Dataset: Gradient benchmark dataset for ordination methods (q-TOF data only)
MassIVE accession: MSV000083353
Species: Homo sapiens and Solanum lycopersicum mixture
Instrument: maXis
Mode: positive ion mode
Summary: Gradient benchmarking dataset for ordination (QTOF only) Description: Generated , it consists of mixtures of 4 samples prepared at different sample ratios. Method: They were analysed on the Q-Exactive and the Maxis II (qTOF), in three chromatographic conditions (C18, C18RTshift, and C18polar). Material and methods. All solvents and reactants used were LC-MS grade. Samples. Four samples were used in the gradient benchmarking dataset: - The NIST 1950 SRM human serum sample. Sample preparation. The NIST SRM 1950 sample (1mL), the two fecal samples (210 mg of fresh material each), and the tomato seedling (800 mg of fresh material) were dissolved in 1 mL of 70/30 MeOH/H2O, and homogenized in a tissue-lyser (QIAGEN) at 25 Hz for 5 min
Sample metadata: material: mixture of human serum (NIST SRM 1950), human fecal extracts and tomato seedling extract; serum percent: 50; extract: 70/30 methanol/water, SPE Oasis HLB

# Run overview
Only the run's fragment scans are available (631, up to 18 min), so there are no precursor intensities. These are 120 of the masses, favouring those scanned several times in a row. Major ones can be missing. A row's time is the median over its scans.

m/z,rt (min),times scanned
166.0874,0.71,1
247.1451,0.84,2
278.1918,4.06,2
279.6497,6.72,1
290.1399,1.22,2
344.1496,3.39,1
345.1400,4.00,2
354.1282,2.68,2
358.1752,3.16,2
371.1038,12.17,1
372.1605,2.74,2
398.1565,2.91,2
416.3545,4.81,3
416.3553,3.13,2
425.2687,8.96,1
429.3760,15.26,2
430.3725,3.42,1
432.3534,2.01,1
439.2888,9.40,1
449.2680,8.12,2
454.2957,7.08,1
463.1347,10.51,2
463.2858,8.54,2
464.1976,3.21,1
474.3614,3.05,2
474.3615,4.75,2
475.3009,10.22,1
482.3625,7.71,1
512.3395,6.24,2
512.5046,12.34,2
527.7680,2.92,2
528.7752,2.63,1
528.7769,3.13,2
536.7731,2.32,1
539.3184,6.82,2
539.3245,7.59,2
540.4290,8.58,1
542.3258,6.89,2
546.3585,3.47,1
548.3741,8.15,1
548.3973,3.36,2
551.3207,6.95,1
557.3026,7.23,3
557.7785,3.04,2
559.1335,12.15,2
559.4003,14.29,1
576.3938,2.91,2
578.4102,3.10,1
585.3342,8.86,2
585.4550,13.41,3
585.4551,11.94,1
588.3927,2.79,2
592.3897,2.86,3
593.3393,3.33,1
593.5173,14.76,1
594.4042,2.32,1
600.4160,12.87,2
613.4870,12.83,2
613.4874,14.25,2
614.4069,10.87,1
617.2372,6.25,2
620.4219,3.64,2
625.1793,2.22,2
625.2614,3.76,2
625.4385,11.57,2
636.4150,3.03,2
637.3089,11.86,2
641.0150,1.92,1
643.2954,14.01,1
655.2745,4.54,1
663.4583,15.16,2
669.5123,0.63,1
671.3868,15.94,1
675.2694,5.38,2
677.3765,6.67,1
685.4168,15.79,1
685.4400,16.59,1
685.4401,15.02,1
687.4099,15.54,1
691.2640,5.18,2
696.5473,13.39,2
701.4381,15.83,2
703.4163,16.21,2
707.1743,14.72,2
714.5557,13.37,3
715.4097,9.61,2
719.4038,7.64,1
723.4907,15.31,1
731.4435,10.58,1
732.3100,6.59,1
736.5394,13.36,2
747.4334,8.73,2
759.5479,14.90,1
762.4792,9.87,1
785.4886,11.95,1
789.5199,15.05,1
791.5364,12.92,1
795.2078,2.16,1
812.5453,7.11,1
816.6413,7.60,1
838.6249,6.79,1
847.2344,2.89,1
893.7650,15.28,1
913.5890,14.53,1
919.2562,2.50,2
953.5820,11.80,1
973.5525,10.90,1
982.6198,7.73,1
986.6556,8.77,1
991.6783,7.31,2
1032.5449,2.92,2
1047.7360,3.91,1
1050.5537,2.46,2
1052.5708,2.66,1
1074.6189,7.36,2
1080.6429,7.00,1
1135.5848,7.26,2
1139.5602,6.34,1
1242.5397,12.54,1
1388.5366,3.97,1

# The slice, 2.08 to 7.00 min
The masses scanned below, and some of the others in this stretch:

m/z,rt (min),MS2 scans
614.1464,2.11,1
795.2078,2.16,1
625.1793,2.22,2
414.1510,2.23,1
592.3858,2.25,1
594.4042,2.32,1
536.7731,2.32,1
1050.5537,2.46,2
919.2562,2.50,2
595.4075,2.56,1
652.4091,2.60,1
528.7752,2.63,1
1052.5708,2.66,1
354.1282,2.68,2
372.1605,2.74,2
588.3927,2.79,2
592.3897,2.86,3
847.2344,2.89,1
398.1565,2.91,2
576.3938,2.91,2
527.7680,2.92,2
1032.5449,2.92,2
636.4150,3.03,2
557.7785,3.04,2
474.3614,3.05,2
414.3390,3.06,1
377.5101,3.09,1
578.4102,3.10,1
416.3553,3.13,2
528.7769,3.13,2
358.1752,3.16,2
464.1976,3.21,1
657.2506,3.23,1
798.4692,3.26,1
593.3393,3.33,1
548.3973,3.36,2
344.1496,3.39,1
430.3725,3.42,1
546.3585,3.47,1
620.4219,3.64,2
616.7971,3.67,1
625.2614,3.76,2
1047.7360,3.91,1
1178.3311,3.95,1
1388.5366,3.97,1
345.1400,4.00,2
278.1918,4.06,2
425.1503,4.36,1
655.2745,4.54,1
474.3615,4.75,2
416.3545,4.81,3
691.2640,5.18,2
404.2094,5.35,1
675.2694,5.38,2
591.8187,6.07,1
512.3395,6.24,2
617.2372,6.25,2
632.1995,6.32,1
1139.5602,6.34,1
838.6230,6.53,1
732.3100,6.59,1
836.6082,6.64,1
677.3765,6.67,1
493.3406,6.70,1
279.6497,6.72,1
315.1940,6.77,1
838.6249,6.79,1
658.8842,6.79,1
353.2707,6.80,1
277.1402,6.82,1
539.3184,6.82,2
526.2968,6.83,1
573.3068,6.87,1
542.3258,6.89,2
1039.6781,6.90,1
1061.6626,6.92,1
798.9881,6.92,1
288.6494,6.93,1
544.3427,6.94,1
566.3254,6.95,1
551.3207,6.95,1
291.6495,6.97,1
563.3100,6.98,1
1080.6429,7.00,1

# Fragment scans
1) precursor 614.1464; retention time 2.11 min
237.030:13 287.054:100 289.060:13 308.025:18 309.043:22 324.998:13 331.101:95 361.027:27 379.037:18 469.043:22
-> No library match. No formula scored well.

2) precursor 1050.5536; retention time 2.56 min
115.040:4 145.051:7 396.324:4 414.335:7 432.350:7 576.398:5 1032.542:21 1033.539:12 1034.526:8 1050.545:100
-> Tentatively Lycoperoside H, CC1CNC2C(C)C3C(CC4C5CCC6CC(OC7OC(CO)C(OC8OC(CO)C(O)C(OC9OCC(O)C(O)C9O)C8OC8OC(CO)C(O)C(O)C8O)C(O)C7O)CCC6(C)C5CCC43C)OC2(O)C1 or a related isomer (C50H83NO22, [M+H]+).
Peaks:
396.324: C27H42NO+
414.335: C27H44NO2+
1032.542: C50H82NO21+ loss of H2O
1033.539: C50H83NO21+•
1034.526: C50H82O22+•
1050.545: C50H84NO22+ precursor
Ranked candidates for C50H83NO22 [M+H]+:
Lycoperoside H, CC1CNC2C(C)C3C(CC4C5CCC6CC(OC7OC(CO)C(OC8OC(CO)C(O)C(OC9OCC(O)C(O)C9O)C8OC8OC(CO)C(O)C(O)C8O)C(O)C7O)CCC6(C)C5CCC43C)OC2(O)C1, p=34%
not listed, p=66%

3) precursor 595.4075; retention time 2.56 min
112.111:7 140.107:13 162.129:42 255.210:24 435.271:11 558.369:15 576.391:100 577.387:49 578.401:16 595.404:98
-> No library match. No formula scored well. Fragments with one fitting formula: 140.107 C8H14NO+, 112.111 C7H14N+.

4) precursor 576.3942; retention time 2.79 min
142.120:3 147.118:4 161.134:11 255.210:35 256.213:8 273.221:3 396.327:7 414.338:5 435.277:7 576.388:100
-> Likely formula C33H53NO7 ([M+H]+, ion C33H54NO7+). This scan alone may not settle the call.
Peaks:
255.210: C19H27+
273.221: C19H29O+
396.327: C27H42NO+
414.338: C27H44NO2+
576.388: C33H54NO7+ precursor

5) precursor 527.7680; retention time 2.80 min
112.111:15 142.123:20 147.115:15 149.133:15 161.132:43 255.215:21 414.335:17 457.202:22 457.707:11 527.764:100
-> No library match. No formula scored well. Fragments with one fitting formula: 161.132 C12H17+, 149.133 C11H17+, 142.123 C8H16NO+, 112.111 C7H14N+.

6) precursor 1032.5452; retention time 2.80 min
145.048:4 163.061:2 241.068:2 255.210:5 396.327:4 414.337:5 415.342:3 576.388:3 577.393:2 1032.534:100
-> Likely formula C50H81NO21 ([M+H]+, ion C50H82NO21+). This scan alone may not settle the call.
Peaks:
255.210: C19H27+
396.327: C27H42NO+
414.337: C27H44NO2+
415.342: C24H47O5+
576.388: C33H54NO7+
577.393: C30H57O10+
1032.534: C50H82NO21+ precursor
Ranked candidates for C50H81NO21 [M+H]+:
CC1CCC2(C)C(=NC1)OC1CC3C4CCC5CC(OC6OC(CO)C(OC7OC(CO)C(O)C(OC8OCC(O)C(O)C8O)C7OC7OC(CO)C(O)C(O)C7O)C(O)C6O)CCC5(C)C4CCC3(C)C12, p=6%
CC1CCC2=[N+](C1)C1([O-])CC3C4CCC5CC(OC6OC(CO)C(OC7OC(CO)C(O)C(OC8OCC(O)C(O)C8O)C7OC7OC(CO)C(O)C(O)C7O)C(O)C6O)CCC5(C)C4CCC3(C)C1C2C, p=5%
not listed, p=89%

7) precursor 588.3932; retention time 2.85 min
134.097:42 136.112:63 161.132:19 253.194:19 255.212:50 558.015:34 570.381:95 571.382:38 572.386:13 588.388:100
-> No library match. No formula scored well. Fragments with one fitting formula: 161.132 C12H17+, 136.112 C9H14N+.

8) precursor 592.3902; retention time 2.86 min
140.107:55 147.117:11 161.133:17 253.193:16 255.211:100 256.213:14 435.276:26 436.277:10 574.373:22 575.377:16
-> Likely formula C33H53NO8 ([M+H]+, ion C33H54NO8+). Likely class: Steroids and steroid derivatives. This scan alone may not settle the call.
Peaks:
140.107: C8H14NO+
147.117: C11H15+
161.133: C12H17+
255.211: C19H27+
574.373: C33H52NO7+ loss of H2O
Ranked candidates for C33H53NO8 [M+H]+:
CC1CNC2(OC3CC4C5CCC6CC(OC7OC(CO)C(O)C(O)C7O)CCC6(C)C5CCC4(C)C3C2C)C(=O)C1 (in silico), p=13%
not listed, p=87%

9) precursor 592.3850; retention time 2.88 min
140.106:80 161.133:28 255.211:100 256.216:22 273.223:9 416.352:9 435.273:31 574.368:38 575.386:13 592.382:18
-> Likely formula C33H53NO8 ([M+H]+, ion C33H54NO8+).
Peaks:
140.106: C8H14NO+
161.133: C12H17+
255.211: C19H27+
416.352: C27H46NO2+
435.273: C25H39O6+
592.382: C33H54NO8+ precursor
Ranked candidates for C33H53NO8 [M+H]+:
CC1CNC2(OC3CC4C5CCC6CC(OC7OC(CO)C(O)C(O)C7O)CCC6(C)C5CCC4(C)C3C2C)C(=O)C1 (in silico), p=11%
CC1CN=C(C(C)C2CCC3C4CC(O)C5CC(OC6OC(CO)C(O)C(O)C6O)CCC5(C)C4CCC23C)CC1=O (in silico), p=4%
not listed, p=85%

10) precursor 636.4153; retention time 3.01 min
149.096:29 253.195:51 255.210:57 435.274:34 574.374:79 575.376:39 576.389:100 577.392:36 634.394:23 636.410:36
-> Likely formula C35H57NO9 ([M+H]+, ion C35H58NO9+).
Peaks:
149.096: C10H13O+
253.195: C19H25+
255.210: C19H27+
435.274: C25H39O6+
574.374: C33H52NO7+ loss of C2H6O2
576.389: C33H54NO7+ loss of C2H4O2
636.410: C35H58NO9+ precursor
Ranked candidates for C35H57NO9 [M+H]+:
CC(=O)OC1CC(C)CNC12OC1CC3C4CCC5CC(OC6OC(CO)C(O)C(O)C6O)CCC5(C)C4CCC3(C)C1C2C (in silico), p=9%
CC(=O)OC1CC2C3CC=C4CC(OC5OC(CO)C(O)C(O)C5O)CCC4(C)C3CCC2(C)C1C(C)(O)C1CCC(C)CN1 (in silico), p=6%
not listed, p=85%

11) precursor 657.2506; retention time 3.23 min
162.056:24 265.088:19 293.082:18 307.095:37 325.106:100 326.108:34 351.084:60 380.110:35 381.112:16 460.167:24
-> Likely formula C36H36N2O10 ([M+H]+, ion C36H37N2O10+).
Peaks:
265.088: C20H11N+•
293.082: C18H13O4+
307.095: C19H15O4+
325.106: C19H17O5+
351.084: C20H15O6+
460.167: C34H22NO+
Ranked candidates for C36H36N2O10 [M+H]+:
COc1cc(C2Oc3c(OC)cc(C=CC(=O)NCC(O)c4ccc(O)cc4)cc3C2C(=O)NCC(O)c2ccc(O)cc2)ccc1O (in silico), p=20%
not listed, p=80%

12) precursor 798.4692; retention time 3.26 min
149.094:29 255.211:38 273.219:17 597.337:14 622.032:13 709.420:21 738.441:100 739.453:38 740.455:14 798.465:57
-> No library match. No formula scored well. Precursor loses C2H4O2 to 738.441.

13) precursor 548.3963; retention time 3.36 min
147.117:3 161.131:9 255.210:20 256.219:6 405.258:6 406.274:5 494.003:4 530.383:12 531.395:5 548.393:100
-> Likely formula C32H53NO6 ([M+H]+, ion C32H54NO6+).
Peaks:
147.117: C11H15+
161.131: C12H17+
255.210: C19H27+
256.219: C19H28+•
530.383: C32H52NO5+ loss of H2O
548.393: C32H54NO6+ precursor
Ranked candidates for C32H53NO6 [M+H]+:
CC1CCC2(NC1)OC1CC3C4CCC5CC(OC6OCC(O)C(O)C6O)CCC5(C)C4CCC3(C)C1C2C (in silico), p=19%
not listed, p=81%

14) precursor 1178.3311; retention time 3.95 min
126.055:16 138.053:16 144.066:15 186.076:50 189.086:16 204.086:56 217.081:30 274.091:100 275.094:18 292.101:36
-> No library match. No formula scored well. Fragments with one fitting formula: 144.066 C6H10NO3+, 126.055 C6H8NO2+.

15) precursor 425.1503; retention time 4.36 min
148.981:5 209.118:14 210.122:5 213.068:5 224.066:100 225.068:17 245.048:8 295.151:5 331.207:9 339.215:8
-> The ion is C24H22N2NaO4+. This ion alone may not settle the call.

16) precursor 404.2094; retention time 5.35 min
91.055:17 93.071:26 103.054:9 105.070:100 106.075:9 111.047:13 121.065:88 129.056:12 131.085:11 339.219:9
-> Likely formula C22H26O6 ([M+NH4]+, ion C22H30NO6+).
Peaks:
91.055: C7H7+
103.054: C8H7+
105.070: C8H9+
121.065: C8H9O+
131.085: C10H11+
Ranked candidates for C22H26O6 [M+NH4]+:
Cc1ccc(C2OC3COC(c4ccc(C)cc4)OC3C(C(O)CO)O2)cc1, p=36%
Cc1ccc(C2OCC(C(O)C(O)C3COC(c4ccc(C)cc4)O3)O2)cc1, p=8%
Cc1ccccc1C1OC2COC(c3ccccc3C)OC2C(C(O)CO)O1, p=5%
Cc1ccc(C2OCC(C3OC(c4ccc(C)cc4)OC3C(O)CO)O2)cc1, p=5%
not listed, p=46%

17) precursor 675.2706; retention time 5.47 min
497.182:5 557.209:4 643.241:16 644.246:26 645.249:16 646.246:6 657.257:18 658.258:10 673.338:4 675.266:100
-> Level 4: C33H35FN8O7 | [M+H]+.
Peaks:
643.241: C32H32FN8O6+ loss of CH4O
644.246: C32H33FN8O6+•
657.257: C33H34FN8O6+ loss of H2O
675.266: C33H36FN8O7+ precursor

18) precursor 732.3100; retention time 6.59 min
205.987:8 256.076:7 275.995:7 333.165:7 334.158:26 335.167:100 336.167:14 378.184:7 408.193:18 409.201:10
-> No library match. No formula scored well.

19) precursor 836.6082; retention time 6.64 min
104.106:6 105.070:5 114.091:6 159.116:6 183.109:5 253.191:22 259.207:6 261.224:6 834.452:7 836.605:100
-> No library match. No formula scored well. Fragments with one fitting formula: 105.070 C8H9+, 104.106 C5H14NO+. Commonly read as 104.106 (choline), though other structures fit.

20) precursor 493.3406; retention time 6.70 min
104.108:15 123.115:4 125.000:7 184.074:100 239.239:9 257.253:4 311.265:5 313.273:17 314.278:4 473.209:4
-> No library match. No formula scored well. Precursor loses C6H12O6 to 313.273. Fragments with one fitting formula: 104.108 C5H14NO+.

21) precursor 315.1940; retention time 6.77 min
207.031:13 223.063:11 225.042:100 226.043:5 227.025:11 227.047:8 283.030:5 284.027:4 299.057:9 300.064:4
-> Reads as siloxane background ion.

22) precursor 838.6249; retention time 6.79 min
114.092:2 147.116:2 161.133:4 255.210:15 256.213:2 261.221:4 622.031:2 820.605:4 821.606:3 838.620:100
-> Tentative composition C51H84NO8+.
Peaks:
147.116: C11H15+
161.133: C12H17+
255.210: C19H27+
261.221: C18H29O+
820.605: C51H82NO7+ loss of H2O
838.620: C51H84NO8+ precursor
Ranked candidates for C51H83NO8 [M+H]+:
CCC=CCC=CCC=CCCCCCCCC(=O)OCC1OC(OC2CCC3(C)C(CCC4C3CCC3(C)C4CC4OC5(CCC(C)CN5)C(C)C43)C2)C(O)C(O)C1O (in silico), p=12%
not listed, p=88%

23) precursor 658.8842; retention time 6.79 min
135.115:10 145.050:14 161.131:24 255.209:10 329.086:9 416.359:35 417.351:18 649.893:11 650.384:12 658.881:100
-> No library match. No formula scored well.

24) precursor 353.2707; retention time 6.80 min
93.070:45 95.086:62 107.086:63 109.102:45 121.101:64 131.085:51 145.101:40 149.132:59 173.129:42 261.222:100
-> Likely the lipid MG 18:3 (C21H36O4, [M+H]+).
Peaks:
93.070: C7H9+
95.086: C7H11+
107.086: C8H11+
109.102: C8H13+
121.101: C9H13+
131.085: C10H11+
145.101: C11H13+
149.132: C11H17+
261.222: C18H29O+ loss of C3H8O3

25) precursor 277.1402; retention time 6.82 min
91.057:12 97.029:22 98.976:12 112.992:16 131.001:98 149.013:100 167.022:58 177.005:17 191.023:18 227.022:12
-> Reads as calcium adduct ion (CaC11H27NO2S+).

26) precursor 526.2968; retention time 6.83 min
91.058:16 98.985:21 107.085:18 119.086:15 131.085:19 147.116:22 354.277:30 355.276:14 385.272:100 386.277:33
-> The ion is C27H45NO7P+.
Peaks:
107.085: C8H11+
119.086: C9H11+
131.085: C10H11+
385.272: C25H37O3+

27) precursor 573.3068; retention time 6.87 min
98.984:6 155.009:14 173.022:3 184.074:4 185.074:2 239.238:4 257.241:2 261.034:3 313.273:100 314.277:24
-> Likely the lipid LPI 16:0 (C25H49O12P, [M+H]+).
Peaks:
98.984: H4O4P+
239.238: C16H31O+
313.273: C19H37O3+

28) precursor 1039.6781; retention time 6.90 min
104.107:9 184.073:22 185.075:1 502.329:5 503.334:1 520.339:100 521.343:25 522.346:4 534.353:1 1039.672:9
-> Tentative composition C52H101N2O14P2+. This scan alone may not settle the call. Much of the strong signal is not assigned to this ion.

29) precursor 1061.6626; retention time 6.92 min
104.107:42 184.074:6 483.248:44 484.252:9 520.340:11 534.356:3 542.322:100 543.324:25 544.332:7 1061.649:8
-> Tentative composition C52H100N2NaO14P2+. Much of the strong signal is not assigned to this ion.

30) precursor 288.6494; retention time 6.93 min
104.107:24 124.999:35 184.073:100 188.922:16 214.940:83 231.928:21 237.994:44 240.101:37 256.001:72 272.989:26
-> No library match. No formula scored well.

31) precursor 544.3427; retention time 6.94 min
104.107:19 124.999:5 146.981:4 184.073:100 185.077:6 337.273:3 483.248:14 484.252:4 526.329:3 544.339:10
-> [M+H]+ of LPC 20:4, C28H50NO7P.
Peaks:
104.107: C5H14NO+
124.999: C2H6O4P+
184.073: C5H15NO4P+
544.339: C28H51NO7P+ precursor

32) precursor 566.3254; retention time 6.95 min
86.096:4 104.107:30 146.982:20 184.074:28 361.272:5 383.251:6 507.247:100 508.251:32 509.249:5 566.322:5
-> Comes out with scan 31, and together they fit one molecule, C28H50NO7P, as [M+H]+ there and [M+Na]+ here. Likely the lipid LPC 20:4 (C28H50NO7P, [M+Na]+).
Peaks:
104.107: C5H14NO+
146.982: C2H5NaO4P+
507.247: C25H41NaO7P+ loss of C3H9N
566.322: C28H50NNaO7P+ precursor

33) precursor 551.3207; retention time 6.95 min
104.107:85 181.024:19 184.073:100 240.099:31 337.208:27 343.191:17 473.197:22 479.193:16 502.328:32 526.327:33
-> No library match. No formula scored well. Fragments with one fitting formula: 104.107 C5H14NO+. Commonly read as 104.107 (choline), though other structures fit.

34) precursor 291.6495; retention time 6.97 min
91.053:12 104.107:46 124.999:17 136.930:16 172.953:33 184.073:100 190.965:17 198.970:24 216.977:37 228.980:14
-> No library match. No formula scored well. Fragments with one fitting formula: 91.053 C7H7+.

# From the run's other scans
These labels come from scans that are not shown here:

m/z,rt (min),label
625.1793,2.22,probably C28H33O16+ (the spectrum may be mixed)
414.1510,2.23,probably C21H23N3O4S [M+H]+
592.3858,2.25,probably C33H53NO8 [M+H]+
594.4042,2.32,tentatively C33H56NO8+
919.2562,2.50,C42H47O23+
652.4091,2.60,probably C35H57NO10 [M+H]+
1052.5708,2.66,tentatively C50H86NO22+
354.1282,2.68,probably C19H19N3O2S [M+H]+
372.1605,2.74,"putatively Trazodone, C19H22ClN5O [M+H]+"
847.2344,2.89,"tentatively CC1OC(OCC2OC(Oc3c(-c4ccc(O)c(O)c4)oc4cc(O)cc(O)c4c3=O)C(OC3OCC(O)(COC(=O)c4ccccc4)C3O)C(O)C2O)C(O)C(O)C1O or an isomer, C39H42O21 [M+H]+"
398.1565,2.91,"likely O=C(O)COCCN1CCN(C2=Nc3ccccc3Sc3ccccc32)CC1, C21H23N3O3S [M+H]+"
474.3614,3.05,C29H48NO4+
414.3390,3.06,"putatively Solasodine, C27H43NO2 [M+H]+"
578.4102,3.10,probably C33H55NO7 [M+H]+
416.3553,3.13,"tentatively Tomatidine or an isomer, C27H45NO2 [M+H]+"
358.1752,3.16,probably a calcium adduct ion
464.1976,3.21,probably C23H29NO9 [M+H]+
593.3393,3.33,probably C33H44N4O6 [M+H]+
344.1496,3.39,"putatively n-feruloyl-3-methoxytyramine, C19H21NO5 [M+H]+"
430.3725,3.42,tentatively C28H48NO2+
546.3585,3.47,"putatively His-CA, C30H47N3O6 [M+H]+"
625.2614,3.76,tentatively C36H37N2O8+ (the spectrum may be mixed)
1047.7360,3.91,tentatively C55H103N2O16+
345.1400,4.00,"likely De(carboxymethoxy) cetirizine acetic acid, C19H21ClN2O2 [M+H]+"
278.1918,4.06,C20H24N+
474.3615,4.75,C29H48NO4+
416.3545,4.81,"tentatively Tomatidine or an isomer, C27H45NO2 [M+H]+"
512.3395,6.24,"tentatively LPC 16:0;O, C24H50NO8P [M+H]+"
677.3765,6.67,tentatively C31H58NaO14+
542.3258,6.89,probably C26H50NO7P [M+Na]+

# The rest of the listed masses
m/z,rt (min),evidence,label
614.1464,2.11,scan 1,not assigned
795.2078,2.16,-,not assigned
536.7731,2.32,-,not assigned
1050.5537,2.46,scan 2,"tentatively Lycoperoside H or an isomer, C50H83NO22 [M+H]+"
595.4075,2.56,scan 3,not assigned
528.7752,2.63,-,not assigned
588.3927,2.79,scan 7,not assigned
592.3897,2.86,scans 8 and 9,probably C33H53NO8 [M+H]+
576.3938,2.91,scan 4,probably C33H53NO7 [M+H]+
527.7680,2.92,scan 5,not assigned
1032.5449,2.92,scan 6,probably C50H81NO21 [M+H]+
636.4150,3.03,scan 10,probably C35H57NO9 [M+H]+
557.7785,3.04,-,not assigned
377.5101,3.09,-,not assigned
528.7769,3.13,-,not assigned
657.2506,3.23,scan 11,probably C36H36N2O10 [M+H]+
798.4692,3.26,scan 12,not assigned
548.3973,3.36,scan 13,probably C32H53NO6 [M+H]+
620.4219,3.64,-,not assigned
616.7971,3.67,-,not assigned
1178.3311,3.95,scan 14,not assigned
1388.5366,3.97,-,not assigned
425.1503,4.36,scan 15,probably C24H22N2NaO4+
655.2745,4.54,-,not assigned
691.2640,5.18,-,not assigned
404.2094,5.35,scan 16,probably C22H26O6 [M+NH4]+
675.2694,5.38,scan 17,probably C33H35FN8O7 [M+H]+
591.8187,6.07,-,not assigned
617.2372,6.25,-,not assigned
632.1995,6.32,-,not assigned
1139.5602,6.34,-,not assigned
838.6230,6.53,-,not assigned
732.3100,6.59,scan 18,not assigned
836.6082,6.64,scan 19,not assigned
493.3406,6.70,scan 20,not assigned
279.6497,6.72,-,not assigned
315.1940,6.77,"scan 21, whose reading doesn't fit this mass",not assigned
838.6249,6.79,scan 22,tentatively C51H84NO8+
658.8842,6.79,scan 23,not assigned
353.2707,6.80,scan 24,"likely MG 18:3, C21H36O4 [M+H]+"
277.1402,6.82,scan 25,probably a calcium adduct ion
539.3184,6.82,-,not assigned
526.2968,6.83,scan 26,C27H45NO7P+
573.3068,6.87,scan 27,"likely LPI 16:0, C25H49O12P [M+H]+"
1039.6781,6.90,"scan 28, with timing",probably [2M+H]+ of the molecule that gives 542.3258 (C26H50NO7P)
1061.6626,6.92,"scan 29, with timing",probably [2M+Na]+ of the molecule that gives 542.3258 (C26H50NO7P)
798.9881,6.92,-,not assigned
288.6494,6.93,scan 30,not assigned
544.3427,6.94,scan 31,"LPC 20:4, C28H50NO7P [M+H]+"
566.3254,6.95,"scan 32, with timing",probably [M+Na]+ of the molecule that gives 544.3427 (LPC 20:4)
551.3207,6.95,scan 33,not assigned
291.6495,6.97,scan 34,not assigned
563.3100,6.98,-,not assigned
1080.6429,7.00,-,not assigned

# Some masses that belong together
- At 6.89 min, 3 masses probably come from one molecule, C26H50NO7P: 542.3258 [M+Na]+, 1039.6781 [2M+H]+ and 1061.6626 [2M+Na]+.
- At 6.94 min, 2 masses probably come from one molecule, LPC 20:4 (C28H50NO7P): 544.3427 [M+H]+ and 566.3254 [M+Na]+.